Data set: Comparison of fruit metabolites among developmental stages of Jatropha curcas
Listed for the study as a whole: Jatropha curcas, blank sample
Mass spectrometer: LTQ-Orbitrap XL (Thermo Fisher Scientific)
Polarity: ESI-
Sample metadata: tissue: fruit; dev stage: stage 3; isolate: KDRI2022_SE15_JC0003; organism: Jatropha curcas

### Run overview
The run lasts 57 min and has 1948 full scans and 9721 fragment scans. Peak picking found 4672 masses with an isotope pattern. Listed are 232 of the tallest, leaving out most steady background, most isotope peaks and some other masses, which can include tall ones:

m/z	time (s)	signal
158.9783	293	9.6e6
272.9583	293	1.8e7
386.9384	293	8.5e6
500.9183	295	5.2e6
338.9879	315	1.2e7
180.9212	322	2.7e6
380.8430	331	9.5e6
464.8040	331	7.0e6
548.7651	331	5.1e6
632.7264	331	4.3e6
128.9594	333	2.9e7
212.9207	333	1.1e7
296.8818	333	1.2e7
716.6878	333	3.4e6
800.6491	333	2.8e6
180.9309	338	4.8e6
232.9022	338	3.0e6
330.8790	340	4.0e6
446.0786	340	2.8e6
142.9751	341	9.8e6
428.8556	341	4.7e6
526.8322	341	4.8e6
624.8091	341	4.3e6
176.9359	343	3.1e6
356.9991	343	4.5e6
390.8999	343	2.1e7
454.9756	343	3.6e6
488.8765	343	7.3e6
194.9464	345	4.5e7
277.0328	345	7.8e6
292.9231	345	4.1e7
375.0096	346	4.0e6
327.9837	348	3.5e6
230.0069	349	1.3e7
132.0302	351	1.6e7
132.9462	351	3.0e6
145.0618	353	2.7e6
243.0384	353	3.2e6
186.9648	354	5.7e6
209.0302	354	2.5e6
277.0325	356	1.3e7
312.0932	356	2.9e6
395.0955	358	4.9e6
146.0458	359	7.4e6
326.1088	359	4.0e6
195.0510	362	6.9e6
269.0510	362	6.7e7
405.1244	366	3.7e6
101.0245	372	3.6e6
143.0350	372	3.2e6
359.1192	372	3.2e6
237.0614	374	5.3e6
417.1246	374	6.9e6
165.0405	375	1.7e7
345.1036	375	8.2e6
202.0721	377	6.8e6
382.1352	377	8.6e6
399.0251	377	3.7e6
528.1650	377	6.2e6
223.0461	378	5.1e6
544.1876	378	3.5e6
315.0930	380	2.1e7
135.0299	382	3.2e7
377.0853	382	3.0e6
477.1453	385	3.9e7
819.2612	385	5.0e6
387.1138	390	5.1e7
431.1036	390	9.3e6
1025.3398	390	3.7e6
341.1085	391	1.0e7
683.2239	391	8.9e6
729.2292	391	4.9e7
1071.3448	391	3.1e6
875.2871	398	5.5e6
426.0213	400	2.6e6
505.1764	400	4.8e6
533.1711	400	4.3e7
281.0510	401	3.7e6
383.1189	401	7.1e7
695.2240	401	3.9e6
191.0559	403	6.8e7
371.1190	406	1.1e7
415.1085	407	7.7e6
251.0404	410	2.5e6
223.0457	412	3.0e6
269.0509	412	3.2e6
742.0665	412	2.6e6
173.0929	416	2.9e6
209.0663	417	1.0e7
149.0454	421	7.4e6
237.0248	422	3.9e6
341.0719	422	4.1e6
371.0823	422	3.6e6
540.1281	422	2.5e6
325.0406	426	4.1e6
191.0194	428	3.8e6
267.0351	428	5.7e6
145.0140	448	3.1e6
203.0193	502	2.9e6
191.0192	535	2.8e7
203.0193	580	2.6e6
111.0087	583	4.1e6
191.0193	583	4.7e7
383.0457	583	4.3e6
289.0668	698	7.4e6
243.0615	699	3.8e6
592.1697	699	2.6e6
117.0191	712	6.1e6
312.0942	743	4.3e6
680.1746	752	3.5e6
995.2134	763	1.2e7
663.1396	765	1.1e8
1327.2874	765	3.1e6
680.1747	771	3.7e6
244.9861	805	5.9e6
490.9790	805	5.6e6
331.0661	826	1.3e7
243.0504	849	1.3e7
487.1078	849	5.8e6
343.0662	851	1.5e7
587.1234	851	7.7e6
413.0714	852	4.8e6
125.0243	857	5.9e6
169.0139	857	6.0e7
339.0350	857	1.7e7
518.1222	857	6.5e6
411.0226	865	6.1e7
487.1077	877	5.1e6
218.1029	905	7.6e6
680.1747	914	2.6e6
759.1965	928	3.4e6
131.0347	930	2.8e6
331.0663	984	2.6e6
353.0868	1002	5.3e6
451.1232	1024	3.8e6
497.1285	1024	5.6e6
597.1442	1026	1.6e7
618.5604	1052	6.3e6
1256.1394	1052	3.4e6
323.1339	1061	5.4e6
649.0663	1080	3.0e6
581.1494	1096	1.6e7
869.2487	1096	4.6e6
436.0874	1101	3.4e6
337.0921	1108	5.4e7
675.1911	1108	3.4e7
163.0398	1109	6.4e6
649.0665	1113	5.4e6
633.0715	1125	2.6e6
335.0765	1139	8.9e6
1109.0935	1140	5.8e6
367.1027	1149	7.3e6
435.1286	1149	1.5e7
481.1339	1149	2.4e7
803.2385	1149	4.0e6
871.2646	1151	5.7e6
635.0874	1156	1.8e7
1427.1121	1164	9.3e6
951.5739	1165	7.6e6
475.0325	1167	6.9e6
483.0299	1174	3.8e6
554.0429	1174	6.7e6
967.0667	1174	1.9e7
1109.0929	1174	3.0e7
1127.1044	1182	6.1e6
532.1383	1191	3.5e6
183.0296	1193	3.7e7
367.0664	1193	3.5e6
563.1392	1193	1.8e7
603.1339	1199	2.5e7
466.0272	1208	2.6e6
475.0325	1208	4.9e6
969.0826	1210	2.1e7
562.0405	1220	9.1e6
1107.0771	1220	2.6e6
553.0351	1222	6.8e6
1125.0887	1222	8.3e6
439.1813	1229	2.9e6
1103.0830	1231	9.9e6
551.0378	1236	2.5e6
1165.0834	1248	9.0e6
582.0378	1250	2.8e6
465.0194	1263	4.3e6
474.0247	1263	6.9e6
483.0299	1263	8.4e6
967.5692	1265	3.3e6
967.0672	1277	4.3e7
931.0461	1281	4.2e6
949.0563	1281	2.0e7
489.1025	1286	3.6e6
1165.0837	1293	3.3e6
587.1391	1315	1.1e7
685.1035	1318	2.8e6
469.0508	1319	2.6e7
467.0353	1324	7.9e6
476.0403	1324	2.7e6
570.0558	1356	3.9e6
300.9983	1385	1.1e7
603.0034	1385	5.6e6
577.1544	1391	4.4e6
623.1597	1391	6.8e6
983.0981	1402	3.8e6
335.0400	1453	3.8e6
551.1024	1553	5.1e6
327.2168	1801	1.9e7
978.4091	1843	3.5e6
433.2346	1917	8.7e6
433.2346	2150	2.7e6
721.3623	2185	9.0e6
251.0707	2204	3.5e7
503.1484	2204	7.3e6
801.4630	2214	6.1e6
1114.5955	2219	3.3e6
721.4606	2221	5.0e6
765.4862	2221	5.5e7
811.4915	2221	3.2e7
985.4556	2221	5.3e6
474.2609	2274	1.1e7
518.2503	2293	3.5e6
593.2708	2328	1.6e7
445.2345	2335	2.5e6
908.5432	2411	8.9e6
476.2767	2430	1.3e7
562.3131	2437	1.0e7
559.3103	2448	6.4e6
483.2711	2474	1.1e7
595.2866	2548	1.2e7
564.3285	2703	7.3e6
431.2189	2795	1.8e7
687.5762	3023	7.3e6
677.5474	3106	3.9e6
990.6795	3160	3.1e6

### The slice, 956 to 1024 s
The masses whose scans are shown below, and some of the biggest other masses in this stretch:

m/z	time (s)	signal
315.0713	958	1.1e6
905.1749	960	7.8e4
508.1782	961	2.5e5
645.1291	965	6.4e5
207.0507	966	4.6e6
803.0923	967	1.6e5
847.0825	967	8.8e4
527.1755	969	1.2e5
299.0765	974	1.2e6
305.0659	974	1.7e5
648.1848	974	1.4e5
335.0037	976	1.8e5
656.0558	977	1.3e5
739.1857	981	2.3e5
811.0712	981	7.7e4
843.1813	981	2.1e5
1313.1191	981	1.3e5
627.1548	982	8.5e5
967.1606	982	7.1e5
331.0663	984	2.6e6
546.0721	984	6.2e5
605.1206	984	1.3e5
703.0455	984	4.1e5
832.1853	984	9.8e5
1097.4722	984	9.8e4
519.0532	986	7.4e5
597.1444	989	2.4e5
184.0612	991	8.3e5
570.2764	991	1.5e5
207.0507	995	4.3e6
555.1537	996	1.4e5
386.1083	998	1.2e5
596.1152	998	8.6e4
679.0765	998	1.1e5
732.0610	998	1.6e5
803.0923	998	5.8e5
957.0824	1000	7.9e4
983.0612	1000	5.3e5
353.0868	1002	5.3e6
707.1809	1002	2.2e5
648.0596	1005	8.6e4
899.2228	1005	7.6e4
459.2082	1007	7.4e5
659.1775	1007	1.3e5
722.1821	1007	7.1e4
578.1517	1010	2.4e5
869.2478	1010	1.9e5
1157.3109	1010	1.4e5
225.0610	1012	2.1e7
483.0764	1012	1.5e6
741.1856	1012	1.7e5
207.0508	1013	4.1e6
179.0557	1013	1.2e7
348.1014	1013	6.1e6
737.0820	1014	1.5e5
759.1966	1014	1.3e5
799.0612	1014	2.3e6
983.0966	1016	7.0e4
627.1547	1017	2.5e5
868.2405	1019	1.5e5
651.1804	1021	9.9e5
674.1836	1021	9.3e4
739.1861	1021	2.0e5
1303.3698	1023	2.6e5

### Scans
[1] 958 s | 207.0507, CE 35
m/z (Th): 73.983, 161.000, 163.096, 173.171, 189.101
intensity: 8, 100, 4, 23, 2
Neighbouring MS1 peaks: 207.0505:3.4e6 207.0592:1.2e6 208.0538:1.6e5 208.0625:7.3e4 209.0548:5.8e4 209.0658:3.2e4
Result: Ion formula probably C7H11O7-. This ion alone may not settle the call. Much of the strong signal is not assigned to this ion.

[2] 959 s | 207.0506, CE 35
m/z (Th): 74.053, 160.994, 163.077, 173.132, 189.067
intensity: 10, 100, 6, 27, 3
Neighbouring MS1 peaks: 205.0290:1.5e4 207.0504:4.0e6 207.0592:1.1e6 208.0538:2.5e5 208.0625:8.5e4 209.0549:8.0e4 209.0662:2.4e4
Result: Ion formula probably C7H11O7-. This ion alone may not settle the call. Much of the strong signal is not assigned to this ion.

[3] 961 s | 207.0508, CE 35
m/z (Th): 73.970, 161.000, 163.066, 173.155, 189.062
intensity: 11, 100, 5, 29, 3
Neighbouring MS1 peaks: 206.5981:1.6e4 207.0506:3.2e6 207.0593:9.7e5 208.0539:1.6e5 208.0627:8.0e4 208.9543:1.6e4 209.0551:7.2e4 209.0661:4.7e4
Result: Ion formula probably C7H11O7-. This ion alone may not settle the call. Much of the strong signal is not assigned to this ion.

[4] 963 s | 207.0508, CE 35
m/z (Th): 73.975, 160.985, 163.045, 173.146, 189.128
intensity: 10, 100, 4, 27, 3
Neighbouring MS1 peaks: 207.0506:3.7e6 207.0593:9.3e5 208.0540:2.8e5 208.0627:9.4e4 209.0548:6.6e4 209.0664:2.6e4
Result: Ion formula probably C7H11O7-. This ion alone may not settle the call. Much of the strong signal is not assigned to this ion.

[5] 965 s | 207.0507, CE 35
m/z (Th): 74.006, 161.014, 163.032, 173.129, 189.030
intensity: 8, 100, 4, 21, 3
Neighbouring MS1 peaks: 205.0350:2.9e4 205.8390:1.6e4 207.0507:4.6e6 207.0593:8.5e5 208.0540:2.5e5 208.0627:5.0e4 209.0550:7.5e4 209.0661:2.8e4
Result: Ion formula probably C7H11O7-. This ion alone may not settle the call. Much of the strong signal is not assigned to this ion.

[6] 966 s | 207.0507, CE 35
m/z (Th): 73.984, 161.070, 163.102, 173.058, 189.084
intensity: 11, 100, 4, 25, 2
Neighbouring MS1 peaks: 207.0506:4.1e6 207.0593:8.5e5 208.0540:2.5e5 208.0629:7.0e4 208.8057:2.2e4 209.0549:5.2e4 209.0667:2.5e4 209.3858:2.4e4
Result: Ion formula probably C7H11O7-. This ion alone may not settle the call. Much of the strong signal is not assigned to this ion.

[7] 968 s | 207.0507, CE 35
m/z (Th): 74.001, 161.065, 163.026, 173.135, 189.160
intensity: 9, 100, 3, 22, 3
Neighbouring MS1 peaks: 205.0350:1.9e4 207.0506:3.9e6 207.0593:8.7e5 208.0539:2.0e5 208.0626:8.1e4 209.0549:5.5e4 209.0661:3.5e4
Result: Ion formula probably C7H11O7-. This ion alone may not settle the call. Much of the strong signal is not assigned to this ion.

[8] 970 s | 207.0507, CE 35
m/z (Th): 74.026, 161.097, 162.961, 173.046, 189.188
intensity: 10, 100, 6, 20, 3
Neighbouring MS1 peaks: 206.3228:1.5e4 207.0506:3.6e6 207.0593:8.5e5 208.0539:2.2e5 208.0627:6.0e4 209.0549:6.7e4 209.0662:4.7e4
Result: Ion formula probably C7H11O7-. This ion alone may not settle the call. Much of the strong signal is not assigned to this ion.

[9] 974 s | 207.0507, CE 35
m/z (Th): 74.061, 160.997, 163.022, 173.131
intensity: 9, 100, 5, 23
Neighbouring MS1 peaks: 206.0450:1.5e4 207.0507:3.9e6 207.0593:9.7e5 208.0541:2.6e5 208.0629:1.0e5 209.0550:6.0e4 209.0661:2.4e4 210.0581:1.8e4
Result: Ion formula probably C7H11O7-. This ion alone may not settle the call. Much of the strong signal is not assigned to this ion.

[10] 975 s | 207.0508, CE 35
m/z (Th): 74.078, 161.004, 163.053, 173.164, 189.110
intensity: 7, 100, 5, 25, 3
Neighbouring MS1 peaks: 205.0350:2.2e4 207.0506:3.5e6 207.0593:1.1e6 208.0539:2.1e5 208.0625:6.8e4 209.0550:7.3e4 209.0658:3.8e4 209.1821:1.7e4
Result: Ion formula probably C7H11O7-. This ion alone may not settle the call. Much of the strong signal is not assigned to this ion.

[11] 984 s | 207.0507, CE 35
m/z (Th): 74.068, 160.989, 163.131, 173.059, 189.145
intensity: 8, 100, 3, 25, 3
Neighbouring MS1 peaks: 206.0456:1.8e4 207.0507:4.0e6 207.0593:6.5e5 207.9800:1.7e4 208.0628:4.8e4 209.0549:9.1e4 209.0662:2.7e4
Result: Ion formula probably C7H11O7-. This ion alone may not settle the call. Much of the strong signal is not assigned to this ion.

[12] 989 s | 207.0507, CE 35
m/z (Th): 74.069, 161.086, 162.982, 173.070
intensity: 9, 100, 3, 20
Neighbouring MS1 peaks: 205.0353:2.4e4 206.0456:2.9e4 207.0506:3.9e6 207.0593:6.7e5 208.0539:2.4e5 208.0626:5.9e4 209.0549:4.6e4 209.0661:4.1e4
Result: Ion formula probably C7H11O7-. This ion alone may not settle the call. Much of the strong signal is not assigned to this ion.

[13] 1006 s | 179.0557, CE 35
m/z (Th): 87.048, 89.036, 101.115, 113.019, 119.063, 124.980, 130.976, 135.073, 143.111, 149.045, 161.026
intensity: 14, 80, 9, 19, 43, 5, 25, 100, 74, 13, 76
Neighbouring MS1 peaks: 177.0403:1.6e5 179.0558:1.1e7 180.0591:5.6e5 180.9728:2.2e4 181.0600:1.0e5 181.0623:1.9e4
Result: Ion formula probably C6H11O6-. This ion alone may not settle the call. Much of the strong signal is not assigned to this ion.

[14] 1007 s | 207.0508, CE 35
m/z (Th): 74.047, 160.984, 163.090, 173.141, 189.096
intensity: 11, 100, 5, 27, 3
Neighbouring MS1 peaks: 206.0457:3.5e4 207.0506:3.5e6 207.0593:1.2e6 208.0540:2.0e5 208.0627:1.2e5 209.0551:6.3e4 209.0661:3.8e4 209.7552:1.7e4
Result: Ion formula probably C7H11O7-. This ion alone may not settle the call. Much of the strong signal is not assigned to this ion.

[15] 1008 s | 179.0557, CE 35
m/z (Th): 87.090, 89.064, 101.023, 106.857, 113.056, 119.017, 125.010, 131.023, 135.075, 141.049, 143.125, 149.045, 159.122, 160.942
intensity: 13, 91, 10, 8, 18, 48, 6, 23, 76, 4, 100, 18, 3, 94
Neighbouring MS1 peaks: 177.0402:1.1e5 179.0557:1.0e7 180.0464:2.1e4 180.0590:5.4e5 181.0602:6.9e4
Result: Ion formula probably C6H11O6-. This ion alone may not settle the call. Much of the strong signal is not assigned to this ion.

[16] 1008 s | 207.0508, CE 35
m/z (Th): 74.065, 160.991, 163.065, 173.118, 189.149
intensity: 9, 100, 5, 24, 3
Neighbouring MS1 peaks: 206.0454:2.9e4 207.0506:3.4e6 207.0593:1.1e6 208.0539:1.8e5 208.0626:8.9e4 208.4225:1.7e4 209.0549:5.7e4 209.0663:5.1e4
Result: Ion formula probably C7H11O7-. This ion alone may not settle the call. Much of the strong signal is not assigned to this ion.

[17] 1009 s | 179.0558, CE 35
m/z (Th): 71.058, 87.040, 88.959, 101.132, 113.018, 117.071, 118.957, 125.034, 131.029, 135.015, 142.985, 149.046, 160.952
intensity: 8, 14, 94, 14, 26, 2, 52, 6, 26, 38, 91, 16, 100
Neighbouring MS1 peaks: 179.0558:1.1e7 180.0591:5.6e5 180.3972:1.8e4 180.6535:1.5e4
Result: Ion formula probably C6H11O6-. This ion alone may not settle the call. Much of the strong signal is not assigned to this ion.

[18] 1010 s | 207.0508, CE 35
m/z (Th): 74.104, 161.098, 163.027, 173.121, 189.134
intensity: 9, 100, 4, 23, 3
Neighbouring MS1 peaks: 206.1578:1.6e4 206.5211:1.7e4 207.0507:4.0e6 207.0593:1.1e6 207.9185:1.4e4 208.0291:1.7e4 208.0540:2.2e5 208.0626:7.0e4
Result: Ion formula probably C7H11O7-. This ion alone may not settle the call. Much of the strong signal is not assigned to this ion.

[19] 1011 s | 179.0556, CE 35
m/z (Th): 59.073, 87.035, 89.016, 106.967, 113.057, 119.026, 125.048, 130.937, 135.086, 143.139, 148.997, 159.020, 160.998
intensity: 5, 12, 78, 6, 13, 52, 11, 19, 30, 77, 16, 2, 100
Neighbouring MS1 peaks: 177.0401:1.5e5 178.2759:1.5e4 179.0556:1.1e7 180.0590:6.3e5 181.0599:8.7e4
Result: Ion formula probably C6H11O6-. This ion alone may not settle the call. Much of the strong signal is not assigned to this ion.

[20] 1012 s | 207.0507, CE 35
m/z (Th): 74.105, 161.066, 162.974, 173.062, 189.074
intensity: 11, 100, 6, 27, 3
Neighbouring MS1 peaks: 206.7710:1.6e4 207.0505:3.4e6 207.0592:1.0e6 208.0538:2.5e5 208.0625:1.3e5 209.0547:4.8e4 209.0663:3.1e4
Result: Ion formula probably C7H11O7-. This ion alone may not settle the call. Much of the strong signal is not assigned to this ion.

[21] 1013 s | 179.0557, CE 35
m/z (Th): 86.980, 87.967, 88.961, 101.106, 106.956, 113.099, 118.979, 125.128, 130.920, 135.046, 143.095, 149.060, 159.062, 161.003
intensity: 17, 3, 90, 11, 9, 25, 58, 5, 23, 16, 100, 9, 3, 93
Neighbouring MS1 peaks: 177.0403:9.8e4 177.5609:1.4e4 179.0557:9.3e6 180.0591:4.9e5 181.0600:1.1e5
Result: Ion formula probably C6H11O6-. This ion alone may not settle the call. Much of the strong signal is not assigned to this ion.

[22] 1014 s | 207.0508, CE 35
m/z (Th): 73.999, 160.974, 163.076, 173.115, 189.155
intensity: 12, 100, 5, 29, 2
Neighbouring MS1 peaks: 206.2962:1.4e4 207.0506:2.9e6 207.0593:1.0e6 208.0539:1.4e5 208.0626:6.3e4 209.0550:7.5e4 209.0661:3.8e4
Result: Ion formula probably C7H11O7-. This ion alone may not settle the call. Much of the strong signal is not assigned to this ion.

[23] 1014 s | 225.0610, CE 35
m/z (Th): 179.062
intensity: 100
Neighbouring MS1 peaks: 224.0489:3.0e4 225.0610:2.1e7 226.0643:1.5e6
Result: Ion formula probably C7H13O8-. This scan alone may not settle the call. Much of the strong signal is not assigned to this ion.

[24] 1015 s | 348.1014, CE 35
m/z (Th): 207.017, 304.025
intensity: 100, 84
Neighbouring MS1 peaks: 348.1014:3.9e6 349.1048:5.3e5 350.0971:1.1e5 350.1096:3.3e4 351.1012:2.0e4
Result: [M-H]- of C16H19N3O4S; a weak lead is Ampicillin, CC1(C)SC2C(NC(=O)C(N)c3ccccc3)C(=O)N2C1C(=O)O or something close to it. This scan alone may not settle the call.

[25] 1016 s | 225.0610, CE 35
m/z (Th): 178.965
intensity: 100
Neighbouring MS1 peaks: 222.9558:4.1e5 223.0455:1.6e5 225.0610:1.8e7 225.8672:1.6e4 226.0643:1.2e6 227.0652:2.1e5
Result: Ion formula probably C7H13O8-. This scan alone may not settle the call. Much of the strong signal is not assigned to this ion.

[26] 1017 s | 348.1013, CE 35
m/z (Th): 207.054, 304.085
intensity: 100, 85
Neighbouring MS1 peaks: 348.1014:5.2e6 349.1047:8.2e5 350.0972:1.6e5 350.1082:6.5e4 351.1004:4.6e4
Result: [M-H]- of C16H19N3O4S; a weak lead is Ampicillin, CC1(C)SC2C(NC(=O)C(N)c3ccccc3)C(=O)N2C1C(=O)O or something close to it. This scan alone may not settle the call.

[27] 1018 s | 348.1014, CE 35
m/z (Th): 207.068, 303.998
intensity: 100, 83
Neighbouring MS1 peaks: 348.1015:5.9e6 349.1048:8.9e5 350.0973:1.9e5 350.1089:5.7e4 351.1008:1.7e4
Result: [M-H]- of C16H19N3O4S; a weak lead is Ampicillin, CC1(C)SC2C(NC(=O)C(N)c3ccccc3)C(=O)N2C1C(=O)O or something close to it. This scan alone may not settle the call.

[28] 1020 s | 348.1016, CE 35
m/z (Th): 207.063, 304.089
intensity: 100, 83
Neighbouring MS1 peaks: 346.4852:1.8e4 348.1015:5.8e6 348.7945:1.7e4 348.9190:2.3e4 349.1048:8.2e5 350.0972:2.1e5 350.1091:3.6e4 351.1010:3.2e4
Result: [M-H]- of C16H19N3O4S; a weak lead is Ampicillin, CC1(C)SC2C(NC(=O)C(N)c3ccccc3)C(=O)N2C1C(=O)O or something close to it. This scan alone may not settle the call.

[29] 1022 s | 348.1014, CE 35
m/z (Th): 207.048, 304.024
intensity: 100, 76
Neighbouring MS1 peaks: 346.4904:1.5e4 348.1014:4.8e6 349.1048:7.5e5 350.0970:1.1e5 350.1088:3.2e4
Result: [M-H]- of C16H19N3O4S; a weak lead is Ampicillin, CC1(C)SC2C(NC(=O)C(N)c3ccccc3)C(=O)N2C1C(=O)O or something close to it. This scan alone may not settle the call.
Peak assignments:
- 207.048 C11H11O2S- loss of C5H7N3O2

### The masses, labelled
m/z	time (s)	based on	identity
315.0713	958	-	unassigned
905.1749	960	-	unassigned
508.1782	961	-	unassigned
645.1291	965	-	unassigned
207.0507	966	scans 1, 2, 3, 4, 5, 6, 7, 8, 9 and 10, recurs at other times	tentatively C7H11O7- (the spectrum may be mixed) (perhaps background, or a peak's tail)
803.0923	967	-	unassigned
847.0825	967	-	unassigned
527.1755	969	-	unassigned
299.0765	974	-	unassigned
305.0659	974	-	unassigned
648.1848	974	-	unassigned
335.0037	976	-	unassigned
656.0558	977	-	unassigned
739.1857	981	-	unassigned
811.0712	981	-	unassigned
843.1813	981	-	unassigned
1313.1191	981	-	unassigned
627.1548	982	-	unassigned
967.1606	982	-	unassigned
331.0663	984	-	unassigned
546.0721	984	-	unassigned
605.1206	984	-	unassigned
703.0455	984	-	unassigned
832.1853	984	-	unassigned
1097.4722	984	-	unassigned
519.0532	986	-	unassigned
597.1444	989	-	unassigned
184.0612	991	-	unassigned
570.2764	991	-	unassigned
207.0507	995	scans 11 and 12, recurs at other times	tentatively C7H11O7- (the spectrum may be mixed) (perhaps background, or a peak's tail)
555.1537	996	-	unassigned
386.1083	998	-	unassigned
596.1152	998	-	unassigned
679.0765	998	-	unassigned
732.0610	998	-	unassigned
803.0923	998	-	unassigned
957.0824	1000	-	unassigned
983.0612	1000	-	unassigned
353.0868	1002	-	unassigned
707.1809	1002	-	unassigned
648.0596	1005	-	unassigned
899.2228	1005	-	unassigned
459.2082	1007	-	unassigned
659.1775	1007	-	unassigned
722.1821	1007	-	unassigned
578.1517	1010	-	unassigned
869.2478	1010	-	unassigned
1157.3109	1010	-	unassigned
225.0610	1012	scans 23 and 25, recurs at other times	tentatively C7H13O8- (the spectrum may be mixed) (perhaps background, or a peak's tail)
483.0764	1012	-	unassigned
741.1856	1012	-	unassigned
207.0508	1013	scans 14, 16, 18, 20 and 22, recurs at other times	tentatively C7H11O7- (the spectrum may be mixed) (perhaps background, or a peak's tail)
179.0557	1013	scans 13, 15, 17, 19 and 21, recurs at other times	tentatively C6H11O6- (the spectrum may be mixed) (perhaps background, or a peak's tail)
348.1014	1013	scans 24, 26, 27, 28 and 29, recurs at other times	tentatively Ampicillin or an isomer, C16H19N3O4S [M-H]- (perhaps background, or a peak's tail)
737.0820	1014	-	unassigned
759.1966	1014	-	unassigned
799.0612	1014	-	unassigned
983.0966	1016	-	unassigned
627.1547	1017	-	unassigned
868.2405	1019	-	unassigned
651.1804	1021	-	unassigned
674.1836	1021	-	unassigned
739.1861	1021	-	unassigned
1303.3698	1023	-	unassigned